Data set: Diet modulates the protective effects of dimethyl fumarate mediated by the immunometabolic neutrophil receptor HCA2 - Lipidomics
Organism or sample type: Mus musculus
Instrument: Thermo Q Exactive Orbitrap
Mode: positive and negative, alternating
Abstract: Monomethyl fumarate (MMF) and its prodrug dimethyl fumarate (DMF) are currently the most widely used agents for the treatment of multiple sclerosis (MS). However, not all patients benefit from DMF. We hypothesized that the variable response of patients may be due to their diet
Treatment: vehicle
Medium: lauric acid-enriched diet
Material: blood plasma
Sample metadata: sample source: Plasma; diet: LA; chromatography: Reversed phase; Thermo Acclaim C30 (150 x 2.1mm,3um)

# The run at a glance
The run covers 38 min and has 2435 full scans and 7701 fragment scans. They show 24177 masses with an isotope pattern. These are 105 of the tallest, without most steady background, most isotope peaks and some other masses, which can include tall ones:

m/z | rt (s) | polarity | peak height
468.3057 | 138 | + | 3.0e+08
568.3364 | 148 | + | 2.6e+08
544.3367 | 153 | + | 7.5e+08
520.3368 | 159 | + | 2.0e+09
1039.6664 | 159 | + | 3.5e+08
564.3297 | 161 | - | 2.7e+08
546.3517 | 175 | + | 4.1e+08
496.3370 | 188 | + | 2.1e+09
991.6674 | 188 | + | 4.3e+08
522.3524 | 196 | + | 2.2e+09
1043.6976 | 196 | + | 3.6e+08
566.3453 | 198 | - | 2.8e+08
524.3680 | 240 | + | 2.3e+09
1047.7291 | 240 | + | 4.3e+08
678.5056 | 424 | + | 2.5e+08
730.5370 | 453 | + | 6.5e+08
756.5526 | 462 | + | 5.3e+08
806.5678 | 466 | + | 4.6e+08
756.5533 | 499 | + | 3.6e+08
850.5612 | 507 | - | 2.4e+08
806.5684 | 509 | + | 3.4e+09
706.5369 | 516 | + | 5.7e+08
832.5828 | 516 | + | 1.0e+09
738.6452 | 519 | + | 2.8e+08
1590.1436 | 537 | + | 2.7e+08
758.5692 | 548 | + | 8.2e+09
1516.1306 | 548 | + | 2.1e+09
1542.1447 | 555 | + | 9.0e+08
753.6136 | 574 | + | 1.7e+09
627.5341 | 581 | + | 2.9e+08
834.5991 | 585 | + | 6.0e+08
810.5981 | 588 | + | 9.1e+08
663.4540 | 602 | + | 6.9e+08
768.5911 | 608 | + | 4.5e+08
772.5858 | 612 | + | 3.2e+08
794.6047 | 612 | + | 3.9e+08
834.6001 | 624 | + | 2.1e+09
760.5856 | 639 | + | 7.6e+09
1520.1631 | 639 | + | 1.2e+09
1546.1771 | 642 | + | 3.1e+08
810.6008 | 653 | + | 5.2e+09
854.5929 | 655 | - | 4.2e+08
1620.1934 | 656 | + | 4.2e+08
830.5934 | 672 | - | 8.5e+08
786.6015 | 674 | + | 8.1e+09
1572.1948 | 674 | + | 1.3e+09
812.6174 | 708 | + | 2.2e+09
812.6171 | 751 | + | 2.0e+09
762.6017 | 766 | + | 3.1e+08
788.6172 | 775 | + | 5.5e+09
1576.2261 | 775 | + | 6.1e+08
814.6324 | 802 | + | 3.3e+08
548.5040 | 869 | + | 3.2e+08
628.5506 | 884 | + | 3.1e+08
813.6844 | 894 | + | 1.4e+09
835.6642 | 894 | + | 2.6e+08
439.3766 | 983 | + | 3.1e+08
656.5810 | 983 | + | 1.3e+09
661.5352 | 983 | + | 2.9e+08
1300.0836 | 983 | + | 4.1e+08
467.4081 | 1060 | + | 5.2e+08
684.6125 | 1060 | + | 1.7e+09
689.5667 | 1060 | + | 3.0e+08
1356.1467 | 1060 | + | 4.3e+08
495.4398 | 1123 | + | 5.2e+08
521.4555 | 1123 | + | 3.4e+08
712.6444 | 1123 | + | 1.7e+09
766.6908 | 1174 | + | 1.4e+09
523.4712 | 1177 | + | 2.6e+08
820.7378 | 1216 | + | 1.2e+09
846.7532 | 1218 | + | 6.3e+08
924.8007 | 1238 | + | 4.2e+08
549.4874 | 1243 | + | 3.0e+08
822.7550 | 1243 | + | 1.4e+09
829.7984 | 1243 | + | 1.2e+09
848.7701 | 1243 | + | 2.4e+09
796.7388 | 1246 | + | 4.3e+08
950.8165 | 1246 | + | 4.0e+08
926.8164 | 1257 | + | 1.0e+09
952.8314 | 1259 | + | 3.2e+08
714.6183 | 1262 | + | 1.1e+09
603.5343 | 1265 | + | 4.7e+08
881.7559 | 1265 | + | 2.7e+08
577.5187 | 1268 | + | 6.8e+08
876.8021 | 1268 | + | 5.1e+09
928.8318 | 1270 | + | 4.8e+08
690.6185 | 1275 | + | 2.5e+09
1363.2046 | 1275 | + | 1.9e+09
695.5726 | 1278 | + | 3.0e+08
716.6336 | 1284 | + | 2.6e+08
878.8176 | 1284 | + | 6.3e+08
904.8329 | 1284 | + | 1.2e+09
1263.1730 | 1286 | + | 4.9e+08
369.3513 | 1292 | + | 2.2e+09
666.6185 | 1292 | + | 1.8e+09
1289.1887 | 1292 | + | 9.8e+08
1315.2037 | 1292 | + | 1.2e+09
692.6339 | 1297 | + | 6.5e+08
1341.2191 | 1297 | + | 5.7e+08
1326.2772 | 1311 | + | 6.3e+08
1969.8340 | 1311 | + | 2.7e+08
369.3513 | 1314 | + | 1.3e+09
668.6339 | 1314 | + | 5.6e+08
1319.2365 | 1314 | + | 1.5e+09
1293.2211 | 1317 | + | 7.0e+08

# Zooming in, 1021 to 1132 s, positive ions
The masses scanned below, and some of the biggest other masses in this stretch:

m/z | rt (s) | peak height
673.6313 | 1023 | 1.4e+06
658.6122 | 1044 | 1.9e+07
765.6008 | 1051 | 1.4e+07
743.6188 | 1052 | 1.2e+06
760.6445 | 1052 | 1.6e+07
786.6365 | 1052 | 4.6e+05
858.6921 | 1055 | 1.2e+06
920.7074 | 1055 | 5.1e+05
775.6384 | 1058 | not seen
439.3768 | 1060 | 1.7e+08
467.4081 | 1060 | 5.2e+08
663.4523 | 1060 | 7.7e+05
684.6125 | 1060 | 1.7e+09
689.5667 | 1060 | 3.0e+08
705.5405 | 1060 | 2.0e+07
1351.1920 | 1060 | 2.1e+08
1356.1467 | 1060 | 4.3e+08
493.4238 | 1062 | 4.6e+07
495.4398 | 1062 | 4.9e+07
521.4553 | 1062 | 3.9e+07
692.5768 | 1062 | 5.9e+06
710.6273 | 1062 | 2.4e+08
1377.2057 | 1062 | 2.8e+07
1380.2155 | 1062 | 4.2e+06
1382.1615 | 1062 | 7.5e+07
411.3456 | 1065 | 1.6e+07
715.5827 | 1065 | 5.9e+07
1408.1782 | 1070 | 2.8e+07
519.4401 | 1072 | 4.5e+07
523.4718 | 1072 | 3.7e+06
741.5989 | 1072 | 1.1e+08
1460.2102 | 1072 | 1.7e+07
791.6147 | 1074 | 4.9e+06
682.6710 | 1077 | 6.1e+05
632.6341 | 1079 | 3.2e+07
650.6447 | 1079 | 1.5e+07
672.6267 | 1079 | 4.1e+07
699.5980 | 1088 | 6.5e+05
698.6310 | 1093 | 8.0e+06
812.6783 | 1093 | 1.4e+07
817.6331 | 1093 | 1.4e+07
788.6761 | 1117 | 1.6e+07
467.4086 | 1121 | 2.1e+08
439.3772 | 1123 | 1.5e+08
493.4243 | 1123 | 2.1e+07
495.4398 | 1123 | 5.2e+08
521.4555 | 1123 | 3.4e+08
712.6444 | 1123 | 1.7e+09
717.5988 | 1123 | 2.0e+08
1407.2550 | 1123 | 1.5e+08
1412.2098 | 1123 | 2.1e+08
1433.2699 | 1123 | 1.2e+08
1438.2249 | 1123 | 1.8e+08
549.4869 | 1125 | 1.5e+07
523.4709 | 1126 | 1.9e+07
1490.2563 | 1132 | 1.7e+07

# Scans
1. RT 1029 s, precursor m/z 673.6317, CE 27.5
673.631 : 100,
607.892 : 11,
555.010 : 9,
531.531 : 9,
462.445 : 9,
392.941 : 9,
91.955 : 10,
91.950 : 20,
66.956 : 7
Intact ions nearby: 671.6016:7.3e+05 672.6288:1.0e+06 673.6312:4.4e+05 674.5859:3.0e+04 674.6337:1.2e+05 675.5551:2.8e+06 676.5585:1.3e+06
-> Likely inorganic or metal-containing ion.

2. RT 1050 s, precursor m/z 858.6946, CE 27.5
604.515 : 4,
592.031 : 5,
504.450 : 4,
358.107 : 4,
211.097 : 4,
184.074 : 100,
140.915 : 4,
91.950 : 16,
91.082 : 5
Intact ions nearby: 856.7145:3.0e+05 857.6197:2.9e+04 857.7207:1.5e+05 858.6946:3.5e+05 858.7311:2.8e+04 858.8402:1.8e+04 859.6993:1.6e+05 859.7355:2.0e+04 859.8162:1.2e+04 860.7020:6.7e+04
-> Lipid: PC 41:1 (C49H96NO8P, [M+H]+). Only the total of carbons and double bonds is known.
Assigned peaks:
184.074 = C5H15NO4P+

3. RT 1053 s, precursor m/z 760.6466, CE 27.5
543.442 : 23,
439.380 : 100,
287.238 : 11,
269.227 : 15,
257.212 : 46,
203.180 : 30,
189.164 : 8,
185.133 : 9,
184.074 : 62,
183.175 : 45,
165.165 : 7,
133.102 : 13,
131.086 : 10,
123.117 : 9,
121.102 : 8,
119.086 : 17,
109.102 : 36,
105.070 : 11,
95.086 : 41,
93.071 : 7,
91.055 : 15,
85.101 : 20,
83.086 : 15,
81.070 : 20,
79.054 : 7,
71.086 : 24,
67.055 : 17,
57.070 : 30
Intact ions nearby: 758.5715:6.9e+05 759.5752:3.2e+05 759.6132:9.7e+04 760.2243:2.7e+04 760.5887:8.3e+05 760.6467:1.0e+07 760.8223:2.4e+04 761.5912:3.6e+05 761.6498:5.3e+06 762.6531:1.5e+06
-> Level 3: TG 44:4 | C47H82O6 | [M+NH4]+.
Assigned peaks:
57.070 = C4H9+
67.055 = C5H7+
71.086 = C5H11+
79.054 = C6H7+
81.070 = C6H9+
83.086 = C6H11+
85.101 = C6H13+
91.055 = C7H7+
93.071 = C7H9+
95.086 = C7H11+
105.070 = C8H9+
109.102 = C8H13+
119.086 = C9H11+
121.102 = C9H13+
123.117 = C9H15+
131.086 = C10H11+
133.102 = C10H13+
165.165 = C12H21+
183.175 = C12H23O+
185.133 = C14H17+
189.164 = C14H21+
203.180 = C15H23+
257.212 = C15H29O3+
269.227 = C20H29+
287.238 = C20H31O+
439.380 = C27H51O4+
543.442 = C35H59O4+

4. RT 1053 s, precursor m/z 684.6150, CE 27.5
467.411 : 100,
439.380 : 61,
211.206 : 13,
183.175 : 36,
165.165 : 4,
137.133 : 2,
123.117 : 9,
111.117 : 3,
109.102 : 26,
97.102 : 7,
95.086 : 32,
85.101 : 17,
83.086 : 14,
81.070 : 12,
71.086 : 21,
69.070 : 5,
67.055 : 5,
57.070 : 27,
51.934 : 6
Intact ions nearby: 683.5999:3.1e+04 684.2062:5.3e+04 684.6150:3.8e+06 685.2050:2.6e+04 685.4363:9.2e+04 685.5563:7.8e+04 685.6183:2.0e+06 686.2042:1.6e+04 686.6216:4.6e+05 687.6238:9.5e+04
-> triacylglycerol; TG 38:0; C41H78O6; [M+NH4]+. Only the total of carbons and double bonds is known.
Assigned peaks:
57.070 = C4H9+
67.055 = C5H7+
69.070 = C5H9+
71.086 = C5H11+
81.070 = C6H9+
83.086 = C6H11+
85.101 = C6H13+
95.086 = C7H11+
97.102 = C7H13+
109.102 = C8H13+
123.117 = C9H15+
183.175 = C12H23O+
211.206 = C14H27O+
439.380 = C27H51O4+
467.411 = C29H55O4+

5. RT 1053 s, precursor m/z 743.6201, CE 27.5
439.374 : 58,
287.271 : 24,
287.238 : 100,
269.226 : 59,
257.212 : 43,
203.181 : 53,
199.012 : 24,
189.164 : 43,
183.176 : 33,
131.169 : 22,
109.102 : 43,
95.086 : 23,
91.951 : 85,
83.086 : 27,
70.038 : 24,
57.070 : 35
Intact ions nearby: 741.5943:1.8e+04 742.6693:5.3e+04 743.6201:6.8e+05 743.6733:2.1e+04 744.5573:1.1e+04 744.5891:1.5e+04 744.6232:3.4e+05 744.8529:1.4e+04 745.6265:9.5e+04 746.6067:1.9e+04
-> Comes out with scan 3, and the two masses fit one molecule, C47H82O6, as [M+NH4]+ there and [M+H]+ here. The ion is then C47H83O6+.
Assigned peaks:
57.070 = C4H9+
83.086 = C6H11+
95.086 = C7H11+
109.102 = C8H13+
183.176 = C12H23O+
189.164 = C14H21+
203.181 = C15H23+
257.212 = C15H29O3+
269.226 = C20H29+
287.238 = C20H31O+

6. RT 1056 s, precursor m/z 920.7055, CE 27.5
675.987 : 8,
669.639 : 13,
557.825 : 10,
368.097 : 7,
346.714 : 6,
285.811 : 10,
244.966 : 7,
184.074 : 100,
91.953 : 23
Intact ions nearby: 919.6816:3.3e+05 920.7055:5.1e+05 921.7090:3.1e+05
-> [M+H]+ of PC 46:5, C54H98NO8P (rule-based lipid annotation).
Assigned peaks:
184.074 = C5H15NO4P+

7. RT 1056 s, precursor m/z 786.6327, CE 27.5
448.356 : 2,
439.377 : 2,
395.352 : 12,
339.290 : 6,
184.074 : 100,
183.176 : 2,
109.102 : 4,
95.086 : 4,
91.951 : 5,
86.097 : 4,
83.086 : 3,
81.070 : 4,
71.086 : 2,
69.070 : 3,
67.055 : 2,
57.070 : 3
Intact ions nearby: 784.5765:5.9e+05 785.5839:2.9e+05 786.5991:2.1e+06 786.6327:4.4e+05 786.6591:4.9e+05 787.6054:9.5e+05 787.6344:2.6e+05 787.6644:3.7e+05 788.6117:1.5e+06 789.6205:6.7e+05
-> C45H89NO7P+; most likely C45H88NO7P as [M+H]+. No structure assigned. Class: Glycerophospholipids.
Assigned peaks:
81.070 = C6H9+
86.097 = C5H12N+
184.074 = C5H15NO4P+
339.290 = C21H39O3+
395.352 = C25H47O3+

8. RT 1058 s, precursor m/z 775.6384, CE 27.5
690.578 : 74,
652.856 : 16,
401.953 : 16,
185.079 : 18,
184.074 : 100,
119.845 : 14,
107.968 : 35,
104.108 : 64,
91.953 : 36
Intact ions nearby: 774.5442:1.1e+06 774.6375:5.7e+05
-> Likely the lipid PC O-36:1 (C44H88NO7P, [M+H]+). The selected precursor is its M+1 isotope peak.

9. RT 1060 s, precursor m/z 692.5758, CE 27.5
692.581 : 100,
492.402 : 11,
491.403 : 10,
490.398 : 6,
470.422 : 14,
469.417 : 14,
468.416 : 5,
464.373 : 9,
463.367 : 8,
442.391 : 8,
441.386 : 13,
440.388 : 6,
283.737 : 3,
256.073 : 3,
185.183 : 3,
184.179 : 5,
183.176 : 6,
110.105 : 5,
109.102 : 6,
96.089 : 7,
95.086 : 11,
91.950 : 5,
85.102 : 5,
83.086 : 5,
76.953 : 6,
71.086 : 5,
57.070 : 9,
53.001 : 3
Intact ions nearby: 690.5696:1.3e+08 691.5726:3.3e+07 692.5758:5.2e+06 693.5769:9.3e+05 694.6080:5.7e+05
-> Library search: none. Tentative formulas, best first: C42H78NO6+, score 0.11. Fragments with one fitting formula: 109.102 C8H13+, 95.086 C7H11+, 85.102 C6H13+, 83.086 C6H11+, 71.086 C5H11+, 57.070 C4H9+.

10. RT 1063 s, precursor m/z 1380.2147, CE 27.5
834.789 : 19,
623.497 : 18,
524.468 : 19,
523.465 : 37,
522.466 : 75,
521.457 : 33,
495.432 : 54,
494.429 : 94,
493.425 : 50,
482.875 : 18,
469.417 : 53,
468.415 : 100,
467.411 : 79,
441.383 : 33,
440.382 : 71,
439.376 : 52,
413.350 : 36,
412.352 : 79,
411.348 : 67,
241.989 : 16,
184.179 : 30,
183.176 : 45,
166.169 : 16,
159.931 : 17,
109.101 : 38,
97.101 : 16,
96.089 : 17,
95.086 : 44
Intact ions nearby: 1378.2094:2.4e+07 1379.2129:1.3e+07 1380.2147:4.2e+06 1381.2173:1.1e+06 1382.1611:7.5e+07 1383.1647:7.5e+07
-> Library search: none. No confident formula. Fragments with one fitting formula: 97.101 C7H13+, 95.086 C7H11+.

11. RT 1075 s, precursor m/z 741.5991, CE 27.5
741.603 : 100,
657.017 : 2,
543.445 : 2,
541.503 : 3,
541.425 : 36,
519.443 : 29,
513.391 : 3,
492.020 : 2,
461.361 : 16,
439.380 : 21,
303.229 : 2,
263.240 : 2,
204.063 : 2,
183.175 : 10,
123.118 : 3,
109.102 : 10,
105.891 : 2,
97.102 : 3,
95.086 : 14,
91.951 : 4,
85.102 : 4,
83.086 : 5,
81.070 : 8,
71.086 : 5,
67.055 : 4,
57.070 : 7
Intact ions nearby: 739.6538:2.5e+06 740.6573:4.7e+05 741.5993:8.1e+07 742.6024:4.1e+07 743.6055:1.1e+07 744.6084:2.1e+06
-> Best ion formula, uncertain: C45H82NaO6+.
Assigned peaks:
57.070 = C4H9+
67.055 = C5H7+
71.086 = C5H11+
81.070 = C6H9+
83.086 = C6H11+
85.102 = C6H13+
95.086 = C7H11+
97.102 = C7H13+
109.102 = C8H13+
123.118 = C9H15+
183.175 = C12H23O+
263.240 = C18H31O+
303.229 = C18H32NaO2+
513.391 = C31H54NaO4+
541.425 = C33H58NaO4+
541.503 = C37H65O2+
741.603 = C45H82NaO6+ (precursor)

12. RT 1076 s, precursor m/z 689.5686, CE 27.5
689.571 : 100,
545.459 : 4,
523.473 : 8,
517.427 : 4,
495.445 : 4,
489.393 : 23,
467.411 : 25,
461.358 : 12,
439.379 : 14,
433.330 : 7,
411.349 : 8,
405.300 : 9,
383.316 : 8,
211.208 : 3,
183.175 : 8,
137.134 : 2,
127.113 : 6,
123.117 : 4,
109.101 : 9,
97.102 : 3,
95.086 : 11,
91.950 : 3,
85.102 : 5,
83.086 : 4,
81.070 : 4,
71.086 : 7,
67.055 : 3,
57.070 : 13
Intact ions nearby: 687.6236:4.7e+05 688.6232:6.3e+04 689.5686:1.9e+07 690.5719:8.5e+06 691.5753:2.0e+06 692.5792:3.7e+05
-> This mass peaks at the same time as that of scan 4, and together they fit one molecule, C41H78O6, as [M+NH4]+ there and [M+Na]+ here. That would make the ion C41H78NaO6+.
Assigned peaks:
57.070 = C4H9+
67.055 = C5H7+
71.086 = C5H11+
81.070 = C6H9+
83.086 = C6H11+
85.102 = C6H13+
95.086 = C7H11+
97.102 = C7H13+
109.101 = C8H13+
123.117 = C9H15+
127.113 = C8H15O+
137.134 = C10H17+
183.175 = C12H23O+
211.208 = C14H27O+
405.300 = C23H42NaO4+
433.330 = C25H46NaO4+
461.358 = C27H50NaO4+
489.393 = C29H54NaO4+
495.445 = C31H59O4+
517.427 = C31H58NaO4+
545.459 = C33H62NaO4+
689.571 = C41H78NaO6+ (precursor)

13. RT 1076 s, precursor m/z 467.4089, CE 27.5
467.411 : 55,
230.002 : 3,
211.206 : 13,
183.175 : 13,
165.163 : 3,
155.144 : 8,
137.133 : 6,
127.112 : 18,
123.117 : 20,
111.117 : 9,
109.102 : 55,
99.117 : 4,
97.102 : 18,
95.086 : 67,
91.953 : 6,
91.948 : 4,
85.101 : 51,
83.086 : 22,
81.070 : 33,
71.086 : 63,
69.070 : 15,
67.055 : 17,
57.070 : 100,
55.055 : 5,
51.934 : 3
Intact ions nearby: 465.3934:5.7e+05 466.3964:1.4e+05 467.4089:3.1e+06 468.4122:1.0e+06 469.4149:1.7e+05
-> Composition C29H55O4+; not identified further. Class: Glycerolipids. Possibly formed in the source.
Assigned peaks:
55.055 = C4H7+
57.070 = C4H9+
67.055 = C5H7+
69.070 = C5H9+
71.086 = C5H11+
81.070 = C6H9+
83.086 = C6H11+
85.101 = C6H13+
95.086 = C7H11+
97.102 = C7H13+
109.102 = C8H13+
111.117 = C8H15+
123.117 = C9H15+
127.112 = C8H15O+
137.133 = C10H17+
155.144 = C10H19O+
183.175 = C12H23O+
211.206 = C14H27O+
467.411 = C29H55O4+ (precursor)

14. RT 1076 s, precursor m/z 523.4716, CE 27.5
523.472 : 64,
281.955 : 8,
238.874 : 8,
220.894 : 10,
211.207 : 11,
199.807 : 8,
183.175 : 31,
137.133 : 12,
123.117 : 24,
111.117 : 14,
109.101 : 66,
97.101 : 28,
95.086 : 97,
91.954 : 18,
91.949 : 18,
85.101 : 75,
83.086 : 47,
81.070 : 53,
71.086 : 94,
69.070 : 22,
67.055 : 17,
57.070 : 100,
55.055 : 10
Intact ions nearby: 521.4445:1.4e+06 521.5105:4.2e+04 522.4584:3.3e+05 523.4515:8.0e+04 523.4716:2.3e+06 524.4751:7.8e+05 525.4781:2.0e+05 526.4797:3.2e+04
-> C33H63O4+; most likely C33H64O5 as [M+H-H2O]+. No structure assigned. Class: Glycerolipids.
Assigned peaks:
55.055 = C4H7+
57.070 = C4H9+
67.055 = C5H7+
69.070 = C5H9+
71.086 = C5H11+
81.070 = C6H9+
83.086 = C6H11+
85.101 = C6H13+
95.086 = C7H11+
97.101 = C7H13+
109.101 = C8H13+
111.117 = C8H15+
123.117 = C9H15+
137.133 = C10H17+
183.175 = C12H23O+
211.207 = C14H27O+
523.472 = C33H63O4+ (precursor)

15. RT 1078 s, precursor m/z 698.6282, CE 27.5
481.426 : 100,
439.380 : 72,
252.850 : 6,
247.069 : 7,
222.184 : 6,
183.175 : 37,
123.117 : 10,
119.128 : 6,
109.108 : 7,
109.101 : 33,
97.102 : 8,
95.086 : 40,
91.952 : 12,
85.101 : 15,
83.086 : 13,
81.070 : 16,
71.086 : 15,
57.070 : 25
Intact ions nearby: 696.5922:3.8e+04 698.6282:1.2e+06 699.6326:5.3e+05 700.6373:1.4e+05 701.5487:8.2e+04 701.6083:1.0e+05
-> Level 3: TG 39:0 | C42H80O6 | [M+NH4]+. Only the total of carbons and double bonds is known.
Assigned peaks:
57.070 = C4H9+
71.086 = C5H11+
81.070 = C6H9+
83.086 = C6H11+
85.101 = C6H13+
95.086 = C7H11+
97.102 = C7H13+
109.101 = C8H13+
123.117 = C9H15+
183.175 = C12H23O+
222.184 = C14H24NO+
439.380 = C27H51O4+
481.426 = C30H57O4+

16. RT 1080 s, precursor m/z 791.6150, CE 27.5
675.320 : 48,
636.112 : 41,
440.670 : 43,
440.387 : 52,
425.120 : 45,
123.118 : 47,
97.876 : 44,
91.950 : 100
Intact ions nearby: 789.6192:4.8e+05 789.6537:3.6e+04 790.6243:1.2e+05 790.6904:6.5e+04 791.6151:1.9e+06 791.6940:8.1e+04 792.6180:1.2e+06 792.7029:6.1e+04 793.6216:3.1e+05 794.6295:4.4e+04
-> Composition C49H84NaO6+; not identified further. This scan alone may not settle the call. Much of the strong signal is not assigned to this ion.

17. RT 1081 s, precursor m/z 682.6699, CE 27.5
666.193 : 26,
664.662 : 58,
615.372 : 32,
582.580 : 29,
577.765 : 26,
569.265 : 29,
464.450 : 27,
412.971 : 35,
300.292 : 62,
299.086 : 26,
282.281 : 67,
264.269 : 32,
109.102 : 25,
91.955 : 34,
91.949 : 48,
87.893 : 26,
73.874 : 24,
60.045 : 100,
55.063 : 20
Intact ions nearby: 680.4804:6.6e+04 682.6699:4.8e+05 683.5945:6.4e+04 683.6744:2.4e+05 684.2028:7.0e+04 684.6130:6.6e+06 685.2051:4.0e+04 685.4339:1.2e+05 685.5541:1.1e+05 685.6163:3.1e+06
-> [M+H]+ of Cer 43:0;O3, C43H87NO4.
Assigned peaks:
60.045 = C2H6NO+
109.102 = C8H13+
264.269 = C18H34N+
282.281 = C18H36NO+
300.292 = C18H38NO2+
582.580 = C37H76NO3+
664.662 = C43H86NO3+ loss of H2O

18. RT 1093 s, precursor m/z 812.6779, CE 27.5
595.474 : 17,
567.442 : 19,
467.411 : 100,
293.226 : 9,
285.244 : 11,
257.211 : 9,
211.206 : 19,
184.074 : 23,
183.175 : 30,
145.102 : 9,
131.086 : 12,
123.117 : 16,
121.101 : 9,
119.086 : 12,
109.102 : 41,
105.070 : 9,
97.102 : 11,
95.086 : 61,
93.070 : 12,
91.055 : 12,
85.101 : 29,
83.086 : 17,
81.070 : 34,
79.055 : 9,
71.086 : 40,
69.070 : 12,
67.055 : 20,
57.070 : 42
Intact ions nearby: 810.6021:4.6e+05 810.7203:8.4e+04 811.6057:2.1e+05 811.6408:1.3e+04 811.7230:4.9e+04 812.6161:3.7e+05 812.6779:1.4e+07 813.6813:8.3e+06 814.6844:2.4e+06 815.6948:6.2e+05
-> [M+NH4]+ of TG 48:6, C51H86O6 (rule-based lipid annotation). Sum composition; the individual chains are not resolved.
Assigned peaks:
57.070 = C4H9+
67.055 = C5H7+
69.070 = C5H9+
71.086 = C5H11+
79.055 = C6H7+
81.070 = C6H9+
83.086 = C6H11+
85.101 = C6H13+
91.055 = C7H7+
93.070 = C7H9+
95.086 = C7H11+
97.102 = C7H13+
105.070 = C8H9+
109.102 = C8H13+
119.086 = C9H11+
121.101 = C9H13+
123.117 = C9H15+
131.086 = C10H11+
145.102 = C11H13+
183.175 = C12H23O+
211.206 = C14H27O+
257.211 = C15H29O3+
285.244 = C17H33O3+
293.226 = C22H29+
467.411 = C29H55O4+
567.442 = C37H59O4+
595.474 = C39H63O4+

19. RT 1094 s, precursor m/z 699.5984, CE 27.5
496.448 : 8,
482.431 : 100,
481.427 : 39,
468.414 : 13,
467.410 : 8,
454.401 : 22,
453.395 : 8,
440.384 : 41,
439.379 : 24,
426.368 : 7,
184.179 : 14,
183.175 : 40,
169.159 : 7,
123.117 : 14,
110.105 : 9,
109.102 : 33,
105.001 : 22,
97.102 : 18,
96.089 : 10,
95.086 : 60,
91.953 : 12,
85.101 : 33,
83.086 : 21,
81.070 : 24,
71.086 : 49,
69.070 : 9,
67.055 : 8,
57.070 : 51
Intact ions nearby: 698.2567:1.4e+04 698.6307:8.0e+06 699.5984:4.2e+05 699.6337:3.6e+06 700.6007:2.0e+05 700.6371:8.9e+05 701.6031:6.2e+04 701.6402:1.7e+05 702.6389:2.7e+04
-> C42H83O5S+; most likely C42H82O5S as [M+H]+. No structure assigned. This scan alone may not settle the call. The spectrum may be mixed.
Assigned peaks:
57.070 = C4H9+
67.055 = C5H7+
69.070 = C5H9+
71.086 = C5H11+
81.070 = C6H9+
83.086 = C6H11+
85.101 = C6H13+
95.086 = C7H11+
97.102 = C7H13+
105.001 = C3H5O2S+
109.102 = C8H13+
123.117 = C9H15+
169.159 = C11H21O+
183.175 = C12H23O+
439.379 = C27H51O4+
453.395 = C28H53O4+
467.410 = C29H55O4+
481.427 = C30H57O4+

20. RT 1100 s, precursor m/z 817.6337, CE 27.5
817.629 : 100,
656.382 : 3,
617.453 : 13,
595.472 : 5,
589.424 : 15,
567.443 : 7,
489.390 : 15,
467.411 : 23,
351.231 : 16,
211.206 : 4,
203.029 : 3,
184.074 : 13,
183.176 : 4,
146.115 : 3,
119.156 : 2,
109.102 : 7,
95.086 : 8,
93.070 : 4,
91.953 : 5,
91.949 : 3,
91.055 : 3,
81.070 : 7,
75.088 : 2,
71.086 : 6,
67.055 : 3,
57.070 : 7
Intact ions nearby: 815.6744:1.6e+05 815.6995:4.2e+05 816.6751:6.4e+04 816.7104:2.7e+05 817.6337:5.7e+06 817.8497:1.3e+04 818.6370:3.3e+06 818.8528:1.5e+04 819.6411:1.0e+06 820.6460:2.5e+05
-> Comes out with scan 18, and together they fit one molecule, C51H86O6, as [M+NH4]+ there and [M+Na]+ here. Going by this scan only: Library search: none. No confident formula. Fragments with one fitting formula: 109.102 C8H13+, 95.086 C7H11+, 93.070 C7H9+, 91.055 C7H7+, 81.070 C6H9+, 71.086 C5H11+, 67.055 C5H7+, 57.070 C4H9+.

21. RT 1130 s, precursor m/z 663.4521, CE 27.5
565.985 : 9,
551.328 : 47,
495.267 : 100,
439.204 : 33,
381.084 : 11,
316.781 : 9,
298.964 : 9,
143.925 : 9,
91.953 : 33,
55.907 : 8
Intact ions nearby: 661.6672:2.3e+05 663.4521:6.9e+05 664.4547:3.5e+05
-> [M+H]+ of C42H63O4P; best candidate, uncertain: Tris(2,4-di-tert-butylphenyl)phosphate, CC(C)(C)c1ccc(OP(=O)(Oc2ccc(C(C)(C)C)cc2C(C)(C)C)Oc2ccc(C(C)(C)C)cc2C(C)(C)C)c(C(C)(C)C)c1. This scan alone may not settle the call.
Assigned peaks:
439.204 = C26H32O4P+
495.267 = C30H40O4P+
551.328 = C34H48O4P+
Possible structures for C42H63O4P [M+H]+ (probability):
0.64 Tris(2,4-di-tert-butylphenyl)phosphate, CC(C)(C)c1ccc(OP(=O)(Oc2ccc(C(C)(C)C)cc2C(C)(C)C)Oc2ccc(C(C)(C)C)cc2C(C)(C)C)c(C(C)(C)C)c1
0.06 tris(3,5-ditert-butylphenyl) phosphate, CC(C)(C)c1cc(OP(=O)(Oc2cc(C(C)(C)C)cc(C(C)(C)C)c2)Oc2cc(C(C)(C)C)cc(C(C)(C)C)c2)cc(C(C)(C)C)c1
0.30 none of these

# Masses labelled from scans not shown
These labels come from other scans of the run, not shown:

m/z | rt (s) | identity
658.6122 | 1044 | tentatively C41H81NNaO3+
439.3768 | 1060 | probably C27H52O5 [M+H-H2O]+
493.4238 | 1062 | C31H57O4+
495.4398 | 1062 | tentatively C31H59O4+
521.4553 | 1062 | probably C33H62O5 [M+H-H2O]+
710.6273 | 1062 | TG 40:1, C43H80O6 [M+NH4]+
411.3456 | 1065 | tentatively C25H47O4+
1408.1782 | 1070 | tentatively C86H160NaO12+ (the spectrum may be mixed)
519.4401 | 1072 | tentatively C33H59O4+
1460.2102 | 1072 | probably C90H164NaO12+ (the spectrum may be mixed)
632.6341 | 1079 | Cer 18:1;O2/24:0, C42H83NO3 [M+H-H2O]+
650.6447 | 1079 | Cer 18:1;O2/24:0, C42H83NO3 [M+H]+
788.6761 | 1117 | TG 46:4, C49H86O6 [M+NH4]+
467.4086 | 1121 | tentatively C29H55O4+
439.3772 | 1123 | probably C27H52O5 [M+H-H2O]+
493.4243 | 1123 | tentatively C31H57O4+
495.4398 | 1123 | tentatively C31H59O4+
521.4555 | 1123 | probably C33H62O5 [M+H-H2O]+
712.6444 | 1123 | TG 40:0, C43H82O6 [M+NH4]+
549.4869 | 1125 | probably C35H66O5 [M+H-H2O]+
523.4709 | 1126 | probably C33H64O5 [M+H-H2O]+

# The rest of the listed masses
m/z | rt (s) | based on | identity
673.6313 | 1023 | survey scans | probably an isotope peak of 672.6285
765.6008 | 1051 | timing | probably [M+Na]+ of the molecule that gives 760.6445 (TG 44:4)
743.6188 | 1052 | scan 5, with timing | probably [M+H]+ of the molecule that gives 760.6445 (TG 44:4)
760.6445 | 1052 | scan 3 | TG 44:4, C47H82O6 [M+NH4]+
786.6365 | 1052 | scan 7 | probably C45H88NO7P [M+H]+
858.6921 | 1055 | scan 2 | PC 41:1, C49H96NO8P [M+H]+
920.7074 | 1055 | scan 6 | PC 46:5, C54H98NO8P [M+H]+
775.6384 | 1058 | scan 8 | perhaps an isotope peak of C44H89NO7P+ (not in the survey scan, so doubtful)
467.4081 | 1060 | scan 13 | C29H55O4+
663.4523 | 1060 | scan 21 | tentatively Tris(2,4-di-tert-butylphenyl)phosphate, C42H63O4P [M+H]+, usually a lab contaminant
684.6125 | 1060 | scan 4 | TG 38:0, C41H78O6 [M+NH4]+
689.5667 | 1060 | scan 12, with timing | probably [M+Na]+ of the molecule that gives 684.6125 (TG 38:0)
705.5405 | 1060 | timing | probably [M+K]+ of the molecule that gives 684.6125 (TG 38:0)
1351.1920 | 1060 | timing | probably [2M+NH4]+ of the molecule that gives 684.6125 (TG 38:0)
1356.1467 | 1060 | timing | probably [2M+Na]+ of the molecule that gives 684.6125 (TG 38:0)
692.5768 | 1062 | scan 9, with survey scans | probably an isotope peak of 689.5667
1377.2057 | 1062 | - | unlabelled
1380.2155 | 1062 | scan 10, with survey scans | probably an isotope peak of 1377.2057
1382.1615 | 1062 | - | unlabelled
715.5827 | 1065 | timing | probably [M+Na]+ of the molecule that gives 710.6273 (TG 40:1)
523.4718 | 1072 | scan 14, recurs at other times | probably C33H64O5 [M+H-H2O]+ (perhaps background, or a peak's tail)
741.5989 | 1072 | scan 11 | tentatively C45H82NaO6+
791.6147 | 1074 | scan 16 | probably C49H84NaO6+ (the spectrum may be mixed)
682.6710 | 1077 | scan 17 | Cer 43:0;O3, C43H87NO4 [M+H]+
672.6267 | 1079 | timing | probably [M+Na]+ of the molecule that gives 650.6447 (Cer 18:1;O2/24:0)
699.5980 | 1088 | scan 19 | probably C42H82O5S [M+H]+ (the spectrum may be mixed)
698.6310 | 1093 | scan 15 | TG 39:0, C42H80O6 [M+NH4]+
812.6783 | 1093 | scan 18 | TG 48:6, C51H86O6 [M+NH4]+
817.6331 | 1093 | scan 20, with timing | probably [M+Na]+ of the molecule that gives 812.6783 (TG 48:6)
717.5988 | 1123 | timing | probably [M+Na]+ of the molecule that gives 712.6444 (TG 40:0)
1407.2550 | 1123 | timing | probably [2M+NH4]+ of the molecule that gives 712.6444 (TG 40:0)
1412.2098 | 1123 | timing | probably [2M+Na]+ of the molecule that gives 712.6444 (TG 40:0)
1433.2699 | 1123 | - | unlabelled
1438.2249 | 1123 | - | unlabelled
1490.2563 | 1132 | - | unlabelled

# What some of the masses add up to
- At 1052 s, 3 masses probably come from one molecule, TG 44:4 (C47H82O6): 760.6445 [M+NH4]+, 743.6188 [M+H]+ and 765.6008 [M+Na]+.
- At 1060 s, 5 masses probably come from one molecule, TG 38:0 (C41H78O6): 684.6125 [M+NH4]+, 689.5667 [M+Na]+, 705.5405 [M+K]+, 1356.1467 [2M+Na]+ and 1351.1920 [2M+NH4]+.
- At 1062 s, 2 masses probably come from one molecule, TG 40:1 (C43H80O6): 710.6273 [M+NH4]+ and 715.5827 [M+Na]+.
- At 1079 s, 2 masses probably come from one molecule, Cer 18:1;O2/24:0 (C42H83NO3): 650.6447 [M+H]+ and 672.6267 [M+Na]+.
- At 1093 s, 2 masses probably come from one molecule, TG 48:6 (C51H86O6): 812.6783 [M+NH4]+ and 817.6331 [M+Na]+.
- At 1123 s, 4 masses probably come from one molecule, TG 40:0 (C43H82O6): 712.6444 [M+NH4]+, 717.5988 [M+Na]+, 1412.2098 [2M+Na]+ and 1407.2550 [2M+NH4]+.